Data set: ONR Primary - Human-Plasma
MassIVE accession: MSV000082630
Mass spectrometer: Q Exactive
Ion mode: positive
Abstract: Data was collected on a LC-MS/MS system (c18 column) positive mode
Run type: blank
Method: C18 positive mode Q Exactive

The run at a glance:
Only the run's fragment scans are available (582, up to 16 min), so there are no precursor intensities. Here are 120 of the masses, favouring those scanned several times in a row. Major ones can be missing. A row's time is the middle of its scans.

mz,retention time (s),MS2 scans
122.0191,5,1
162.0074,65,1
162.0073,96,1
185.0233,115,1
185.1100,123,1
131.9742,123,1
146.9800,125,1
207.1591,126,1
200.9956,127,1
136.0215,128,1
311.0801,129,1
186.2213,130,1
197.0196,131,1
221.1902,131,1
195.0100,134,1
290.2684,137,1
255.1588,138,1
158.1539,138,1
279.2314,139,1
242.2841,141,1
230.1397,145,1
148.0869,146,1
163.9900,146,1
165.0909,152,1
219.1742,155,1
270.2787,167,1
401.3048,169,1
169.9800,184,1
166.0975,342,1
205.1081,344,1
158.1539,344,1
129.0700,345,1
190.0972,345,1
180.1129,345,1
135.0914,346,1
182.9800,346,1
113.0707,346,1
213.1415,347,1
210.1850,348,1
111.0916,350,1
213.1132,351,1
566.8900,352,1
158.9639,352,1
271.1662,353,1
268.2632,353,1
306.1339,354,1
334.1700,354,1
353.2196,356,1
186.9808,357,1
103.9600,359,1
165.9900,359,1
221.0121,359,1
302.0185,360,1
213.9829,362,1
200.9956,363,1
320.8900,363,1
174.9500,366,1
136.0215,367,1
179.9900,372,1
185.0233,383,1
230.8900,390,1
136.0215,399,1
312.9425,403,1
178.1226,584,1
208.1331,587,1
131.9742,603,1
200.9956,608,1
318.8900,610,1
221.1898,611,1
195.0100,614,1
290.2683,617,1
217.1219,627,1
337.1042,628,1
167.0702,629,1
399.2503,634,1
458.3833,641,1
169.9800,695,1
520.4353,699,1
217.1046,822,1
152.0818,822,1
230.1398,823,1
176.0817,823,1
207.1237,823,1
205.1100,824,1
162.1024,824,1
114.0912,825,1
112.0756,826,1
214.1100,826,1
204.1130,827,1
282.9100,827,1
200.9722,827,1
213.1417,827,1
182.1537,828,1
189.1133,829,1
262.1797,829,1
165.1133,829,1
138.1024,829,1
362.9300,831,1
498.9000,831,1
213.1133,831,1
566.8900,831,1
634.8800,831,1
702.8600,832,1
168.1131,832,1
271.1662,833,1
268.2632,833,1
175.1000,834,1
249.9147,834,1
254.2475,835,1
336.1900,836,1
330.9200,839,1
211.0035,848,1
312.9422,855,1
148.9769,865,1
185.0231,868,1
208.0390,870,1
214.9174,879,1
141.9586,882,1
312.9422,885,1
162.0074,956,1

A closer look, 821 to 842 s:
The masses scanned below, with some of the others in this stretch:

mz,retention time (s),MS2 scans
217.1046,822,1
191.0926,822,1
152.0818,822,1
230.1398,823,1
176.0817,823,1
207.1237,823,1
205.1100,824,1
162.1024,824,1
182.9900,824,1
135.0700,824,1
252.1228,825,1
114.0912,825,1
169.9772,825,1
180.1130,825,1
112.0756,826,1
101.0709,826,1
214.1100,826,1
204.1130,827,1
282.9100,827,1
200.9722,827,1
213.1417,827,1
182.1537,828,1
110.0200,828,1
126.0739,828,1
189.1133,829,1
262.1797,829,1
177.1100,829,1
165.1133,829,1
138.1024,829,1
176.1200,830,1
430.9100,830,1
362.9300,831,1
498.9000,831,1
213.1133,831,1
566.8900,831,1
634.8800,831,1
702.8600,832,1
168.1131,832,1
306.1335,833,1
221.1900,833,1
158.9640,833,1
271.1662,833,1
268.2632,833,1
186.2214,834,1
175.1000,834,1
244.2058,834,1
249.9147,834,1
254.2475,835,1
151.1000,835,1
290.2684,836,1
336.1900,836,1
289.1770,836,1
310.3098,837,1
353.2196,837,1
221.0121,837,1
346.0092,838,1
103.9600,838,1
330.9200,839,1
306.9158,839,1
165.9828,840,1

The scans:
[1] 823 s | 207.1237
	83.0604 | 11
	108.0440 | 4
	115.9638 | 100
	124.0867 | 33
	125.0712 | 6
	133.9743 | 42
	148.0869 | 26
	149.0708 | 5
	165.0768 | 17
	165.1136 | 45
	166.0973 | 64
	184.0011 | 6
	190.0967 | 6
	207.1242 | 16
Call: The ion is C10H15N4O+.
Peak formulas, by exact mass:
  207.1242 precursor
  190.0967 C10H12N3O+
  166.0973 C8H12N3O+
  165.1136 C8H13N4+
  165.0768 C7H9N4O+
  149.0708 C8H9N2O+
  148.0869 C8H10N3+
  125.0712 C6H9N2O+
  124.0867 C6H10N3+
  108.0440 C6H6NO+
  83.0604 C4H7N2+

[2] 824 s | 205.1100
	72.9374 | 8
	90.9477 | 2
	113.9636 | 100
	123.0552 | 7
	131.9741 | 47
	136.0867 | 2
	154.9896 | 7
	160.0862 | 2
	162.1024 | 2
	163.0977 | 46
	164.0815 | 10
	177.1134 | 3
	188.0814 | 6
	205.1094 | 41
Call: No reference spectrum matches. No formula scored well.

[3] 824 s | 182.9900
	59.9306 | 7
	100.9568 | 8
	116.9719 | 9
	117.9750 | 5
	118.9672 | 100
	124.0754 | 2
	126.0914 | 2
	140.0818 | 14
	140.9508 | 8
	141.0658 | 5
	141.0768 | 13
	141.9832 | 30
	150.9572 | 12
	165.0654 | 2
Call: Likely inorganic or metal-containing ion.

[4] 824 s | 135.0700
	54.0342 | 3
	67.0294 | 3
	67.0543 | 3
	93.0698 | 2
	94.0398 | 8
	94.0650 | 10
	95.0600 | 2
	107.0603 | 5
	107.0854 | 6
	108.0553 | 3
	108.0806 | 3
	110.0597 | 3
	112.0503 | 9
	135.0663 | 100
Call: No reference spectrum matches. No formula scored well.

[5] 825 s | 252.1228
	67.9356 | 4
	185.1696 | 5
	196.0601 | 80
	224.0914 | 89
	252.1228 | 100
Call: C13H18NO4+; most likely C13H17NO4 as [M+H]+. No structure assigned.
Structure candidates for C13H17NO4 [M+H]+, most likely first:
  CCOC(=O)c1cc(C(=O)OCC)c(C)nc1C, p=0.47
  other, p=0.53
Peak formulas, by exact mass:
  252.1228 precursor
  224.0914 C11H14NO4+
  196.0601 C9H10NO4+

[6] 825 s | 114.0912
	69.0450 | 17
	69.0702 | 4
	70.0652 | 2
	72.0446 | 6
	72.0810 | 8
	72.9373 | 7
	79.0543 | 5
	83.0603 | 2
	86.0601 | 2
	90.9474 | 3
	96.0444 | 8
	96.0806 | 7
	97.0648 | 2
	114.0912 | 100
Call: C6H12NO+; most likely C6H11NO as [M+H]+. No structure assigned.
Structure candidates for C6H11NO [M+H]+, most likely first:
  Caprolactam, OC1=NCCCCC1, p=0.18
  3-iminohexan-2-one, CCCC(=N)C(C)=O, p=0.11
  1-imino-4-methylpentan-2-one, CC(C)CC(=O)C=N, p=0.03
  other, p=0.68
Peak formulas, by exact mass:
  114.0912 precursor
  97.0648 C6H9O+
  96.0806 C6H10N+
  86.0601 C4H8NO+
  79.0543 C6H7+
  72.0810 C4H10N+
  72.0446 C3H6NO+
  70.0652 C4H8N+
  69.0702 C5H9+

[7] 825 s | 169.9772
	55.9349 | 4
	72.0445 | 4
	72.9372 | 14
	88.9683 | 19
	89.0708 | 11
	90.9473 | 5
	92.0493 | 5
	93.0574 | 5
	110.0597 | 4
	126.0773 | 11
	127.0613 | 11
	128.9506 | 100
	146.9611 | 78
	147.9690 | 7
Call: Likely inorganic or metal-containing ion.

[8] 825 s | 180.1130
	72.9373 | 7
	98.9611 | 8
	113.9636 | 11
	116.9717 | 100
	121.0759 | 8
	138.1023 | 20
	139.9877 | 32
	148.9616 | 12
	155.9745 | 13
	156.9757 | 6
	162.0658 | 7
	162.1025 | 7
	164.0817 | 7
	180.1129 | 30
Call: Tentative composition C9H14N3O+. This scan alone may not settle the call. Much of the strong signal is not assigned to this ion.

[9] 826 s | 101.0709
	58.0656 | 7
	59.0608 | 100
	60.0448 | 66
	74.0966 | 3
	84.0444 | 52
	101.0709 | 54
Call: Tentative composition C4H9N2O+.
Peak formulas, by exact mass:
  101.0709 precursor
  84.0444 C4H6NO+
  60.0448 C2H6NO+
  59.0608 C2H7N2+
  58.0656 C3H8N+

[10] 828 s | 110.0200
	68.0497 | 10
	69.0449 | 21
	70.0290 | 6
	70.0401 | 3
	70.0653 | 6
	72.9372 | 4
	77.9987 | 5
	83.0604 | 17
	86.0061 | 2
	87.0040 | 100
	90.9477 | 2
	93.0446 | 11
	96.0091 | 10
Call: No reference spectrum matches. No formula scored well.

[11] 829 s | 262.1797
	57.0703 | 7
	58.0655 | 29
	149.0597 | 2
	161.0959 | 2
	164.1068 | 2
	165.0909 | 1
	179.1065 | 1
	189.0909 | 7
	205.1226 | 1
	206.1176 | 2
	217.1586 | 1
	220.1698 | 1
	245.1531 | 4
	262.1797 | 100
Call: The ion is C16H24NO2+.
Peak formulas, by exact mass:
  262.1797 precursor
  245.1531 C16H21O2+
  220.1698 C14H22NO+
  217.1586 C15H21O+
  206.1176 C12H16NO2+
  205.1226 C13H17O2+
  189.0909 C12H13O2+
  179.1065 C11H15O2+
  165.0909 C10H13O2+
  164.1068 C10H14NO+
  161.0959 C11H13O+
  149.0597 C9H9O2+
  58.0655 C3H8N+
  57.0703 C4H9+

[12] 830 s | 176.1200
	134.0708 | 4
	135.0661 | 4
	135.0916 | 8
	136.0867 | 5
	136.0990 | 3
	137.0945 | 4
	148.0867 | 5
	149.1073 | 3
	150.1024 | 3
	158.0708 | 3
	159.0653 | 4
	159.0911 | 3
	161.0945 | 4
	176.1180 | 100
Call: The ion is C10H14N3+.
Peak formulas, by exact mass:
  176.1180 precursor
  161.0945 C9H11N3+•
  159.0911 C10H11N2+
  150.1024 C8H12N3+
  149.1073 C9H13N2+
  148.0867 C8H10N3+
  137.0945 C7H11N3+•
  136.0990 C8H12N2+•
  136.0867 C7H10N3+
  135.0916 C8H11N2+
  134.0708 C7H8N3+

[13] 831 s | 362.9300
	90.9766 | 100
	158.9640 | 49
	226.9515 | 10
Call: Likely salt cluster ion.

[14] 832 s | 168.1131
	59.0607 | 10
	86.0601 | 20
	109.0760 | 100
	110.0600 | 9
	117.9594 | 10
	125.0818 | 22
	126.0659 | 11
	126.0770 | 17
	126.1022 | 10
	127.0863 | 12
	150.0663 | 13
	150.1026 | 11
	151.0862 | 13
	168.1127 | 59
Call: C8H14N3O+; most likely C8H13N3O as [M+H]+. No structure assigned.
Peak formulas, by exact mass:
  168.1127 precursor
  151.0862 C8H11N2O+
  150.1026 C8H12N3+
  127.0863 C6H11N2O+
  126.1022 C6H12N3+
  126.0659 C5H8N3O+
  110.0600 C6H8NO+
  109.0760 C6H9N2+
  86.0601 C4H8NO+
  59.0607 C2H7N2+

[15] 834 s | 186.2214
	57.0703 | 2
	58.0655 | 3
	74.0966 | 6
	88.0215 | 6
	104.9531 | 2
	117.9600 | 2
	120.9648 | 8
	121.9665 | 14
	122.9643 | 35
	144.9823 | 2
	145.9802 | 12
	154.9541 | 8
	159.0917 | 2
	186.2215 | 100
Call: Tentative composition C12H28N+.

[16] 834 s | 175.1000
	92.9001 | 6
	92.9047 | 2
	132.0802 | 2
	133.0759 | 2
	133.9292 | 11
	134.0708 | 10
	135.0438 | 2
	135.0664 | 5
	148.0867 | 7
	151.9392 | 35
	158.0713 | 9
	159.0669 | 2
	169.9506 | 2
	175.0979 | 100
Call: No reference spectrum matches. No formula scored well.

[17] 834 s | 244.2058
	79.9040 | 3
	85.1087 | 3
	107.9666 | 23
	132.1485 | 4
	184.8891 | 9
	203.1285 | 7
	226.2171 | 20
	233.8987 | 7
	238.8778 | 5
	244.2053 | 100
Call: Tentative composition C17H26N+.

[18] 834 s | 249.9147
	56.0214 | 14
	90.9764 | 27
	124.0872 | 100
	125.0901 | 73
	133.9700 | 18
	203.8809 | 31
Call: Likely inorganic or metal-containing ion. This scan alone may not settle the call.

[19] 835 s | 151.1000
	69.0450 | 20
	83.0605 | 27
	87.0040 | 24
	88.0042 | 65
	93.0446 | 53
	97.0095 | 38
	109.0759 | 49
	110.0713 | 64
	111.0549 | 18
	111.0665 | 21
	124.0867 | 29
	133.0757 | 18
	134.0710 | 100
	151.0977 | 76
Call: The ion is C7H11N4+.
Peak formulas, by exact mass:
  151.0977 precursor
  134.0710 C7H8N3+
  124.0867 C6H10N3+
  111.0665 C4H7N4+
  110.0713 C5H8N3+
  109.0759 C6H9N2+
  93.0446 C5H5N2+
  83.0605 C4H7N2+
  69.0450 C3H5N2+

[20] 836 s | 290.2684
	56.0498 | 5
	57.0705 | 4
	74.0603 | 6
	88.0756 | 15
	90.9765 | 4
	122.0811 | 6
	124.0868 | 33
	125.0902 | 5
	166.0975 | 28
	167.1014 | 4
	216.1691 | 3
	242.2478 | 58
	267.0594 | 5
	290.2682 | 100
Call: Tentative composition C16H36NO3+.
Peak formulas, by exact mass:
  290.2682 precursor
  242.2478 C15H32NO+
  122.0811 C4H12NO3+
  88.0756 C4H10NO+
  74.0603 C3H8NO+
  57.0705 C4H9+
  56.0498 C3H6N+

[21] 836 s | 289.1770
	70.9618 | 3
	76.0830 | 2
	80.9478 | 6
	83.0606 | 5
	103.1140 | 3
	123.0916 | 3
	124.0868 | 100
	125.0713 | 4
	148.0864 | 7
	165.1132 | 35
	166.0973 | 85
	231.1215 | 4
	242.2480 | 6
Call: C14H21N6O+; most likely C14H20N6O as [M+H]+. No structure assigned. This scan alone may not settle the call.
Peak formulas, by exact mass:
  166.0973 C8H12N3O+
  165.1132 C8H13N4+
  148.0864 C8H10N3+
  124.0868 C6H10N3+
  83.0606 C4H7N2+

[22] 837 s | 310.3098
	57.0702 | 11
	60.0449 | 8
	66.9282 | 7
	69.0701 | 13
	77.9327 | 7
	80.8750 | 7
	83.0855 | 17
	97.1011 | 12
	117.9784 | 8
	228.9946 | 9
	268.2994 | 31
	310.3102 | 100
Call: The ion is C20H40NO+.
Structure candidates for C20H39NO [M+H]+, most likely first:
  N-[(Z)-octadec-9-enyl]acetamide, CCCCCCCCC=CCCCCCCCCNC(C)=O, p=0.20
  other, p=0.80
Peak formulas, by exact mass:
  310.3102 precursor
  268.2994 C18H38N+
  97.1011 C7H13+
  83.0855 C6H11+
  69.0701 C5H9+
  60.0449 C2H6NO+
  57.0702 C4H9+

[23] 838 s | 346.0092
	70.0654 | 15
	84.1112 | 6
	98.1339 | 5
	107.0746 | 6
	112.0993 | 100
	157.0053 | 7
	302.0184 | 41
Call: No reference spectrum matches. No formula scored well. Neutral losses: CO2 to 302.0184.

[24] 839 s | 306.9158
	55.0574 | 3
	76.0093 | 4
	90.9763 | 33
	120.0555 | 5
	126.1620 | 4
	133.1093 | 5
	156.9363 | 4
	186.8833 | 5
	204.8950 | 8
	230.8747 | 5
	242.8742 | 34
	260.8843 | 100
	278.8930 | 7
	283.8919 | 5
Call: Likely inorganic or metal-containing ion.

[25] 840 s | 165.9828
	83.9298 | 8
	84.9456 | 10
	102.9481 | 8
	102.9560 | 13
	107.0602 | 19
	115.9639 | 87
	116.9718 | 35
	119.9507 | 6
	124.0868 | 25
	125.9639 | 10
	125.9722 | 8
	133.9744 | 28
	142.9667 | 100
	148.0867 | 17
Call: Likely inorganic or metal-containing ion.

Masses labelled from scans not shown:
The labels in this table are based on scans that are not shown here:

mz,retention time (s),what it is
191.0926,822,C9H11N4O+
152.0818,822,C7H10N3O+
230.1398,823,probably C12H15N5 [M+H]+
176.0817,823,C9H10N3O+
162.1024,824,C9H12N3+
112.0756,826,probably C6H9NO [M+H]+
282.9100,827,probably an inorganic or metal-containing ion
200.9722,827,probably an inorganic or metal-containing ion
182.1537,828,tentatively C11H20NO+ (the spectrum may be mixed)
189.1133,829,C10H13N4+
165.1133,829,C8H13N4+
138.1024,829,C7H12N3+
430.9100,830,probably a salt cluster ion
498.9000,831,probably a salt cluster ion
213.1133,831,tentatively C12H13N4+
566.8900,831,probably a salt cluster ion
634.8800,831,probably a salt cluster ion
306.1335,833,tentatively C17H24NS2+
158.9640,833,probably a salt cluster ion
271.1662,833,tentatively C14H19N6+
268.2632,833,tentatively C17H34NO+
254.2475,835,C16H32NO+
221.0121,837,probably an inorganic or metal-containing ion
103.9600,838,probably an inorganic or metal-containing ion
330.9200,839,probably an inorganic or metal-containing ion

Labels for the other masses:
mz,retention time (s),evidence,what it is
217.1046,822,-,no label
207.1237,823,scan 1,C10H15N4O+
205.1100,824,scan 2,no label
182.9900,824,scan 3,probably an inorganic or metal-containing ion
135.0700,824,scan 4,no label
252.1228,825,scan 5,probably C13H17NO4 [M+H]+
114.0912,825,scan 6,probably C6H11NO [M+H]+
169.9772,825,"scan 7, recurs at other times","probably an inorganic or metal-containing ion (perhaps background, or a peak's tail)"
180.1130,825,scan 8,tentatively C9H14N3O+ (the spectrum may be mixed)
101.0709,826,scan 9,tentatively C4H9N2O+
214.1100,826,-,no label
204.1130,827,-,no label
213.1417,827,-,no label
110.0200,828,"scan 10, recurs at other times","no label (perhaps background, or a peak's tail)"
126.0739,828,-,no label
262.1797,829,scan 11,C16H24NO2+
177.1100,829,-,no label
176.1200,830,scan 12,C10H14N3+
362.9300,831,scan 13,probably a salt cluster ion
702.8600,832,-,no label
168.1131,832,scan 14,probably C8H13N3O [M+H]+
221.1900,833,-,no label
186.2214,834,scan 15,tentatively C12H28N+
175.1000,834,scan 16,no label
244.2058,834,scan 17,tentatively C17H26N+
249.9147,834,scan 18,probably an inorganic or metal-containing ion
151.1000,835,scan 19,C7H11N4+
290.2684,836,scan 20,tentatively C16H36NO3+
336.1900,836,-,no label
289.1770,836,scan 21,probably C14H20N6O [M+H]+
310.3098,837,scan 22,C20H40NO+
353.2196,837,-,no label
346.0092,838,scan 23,no label
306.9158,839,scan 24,probably an inorganic or metal-containing ion
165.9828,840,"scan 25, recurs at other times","probably an inorganic or metal-containing ion (perhaps background, or a peak's tail)"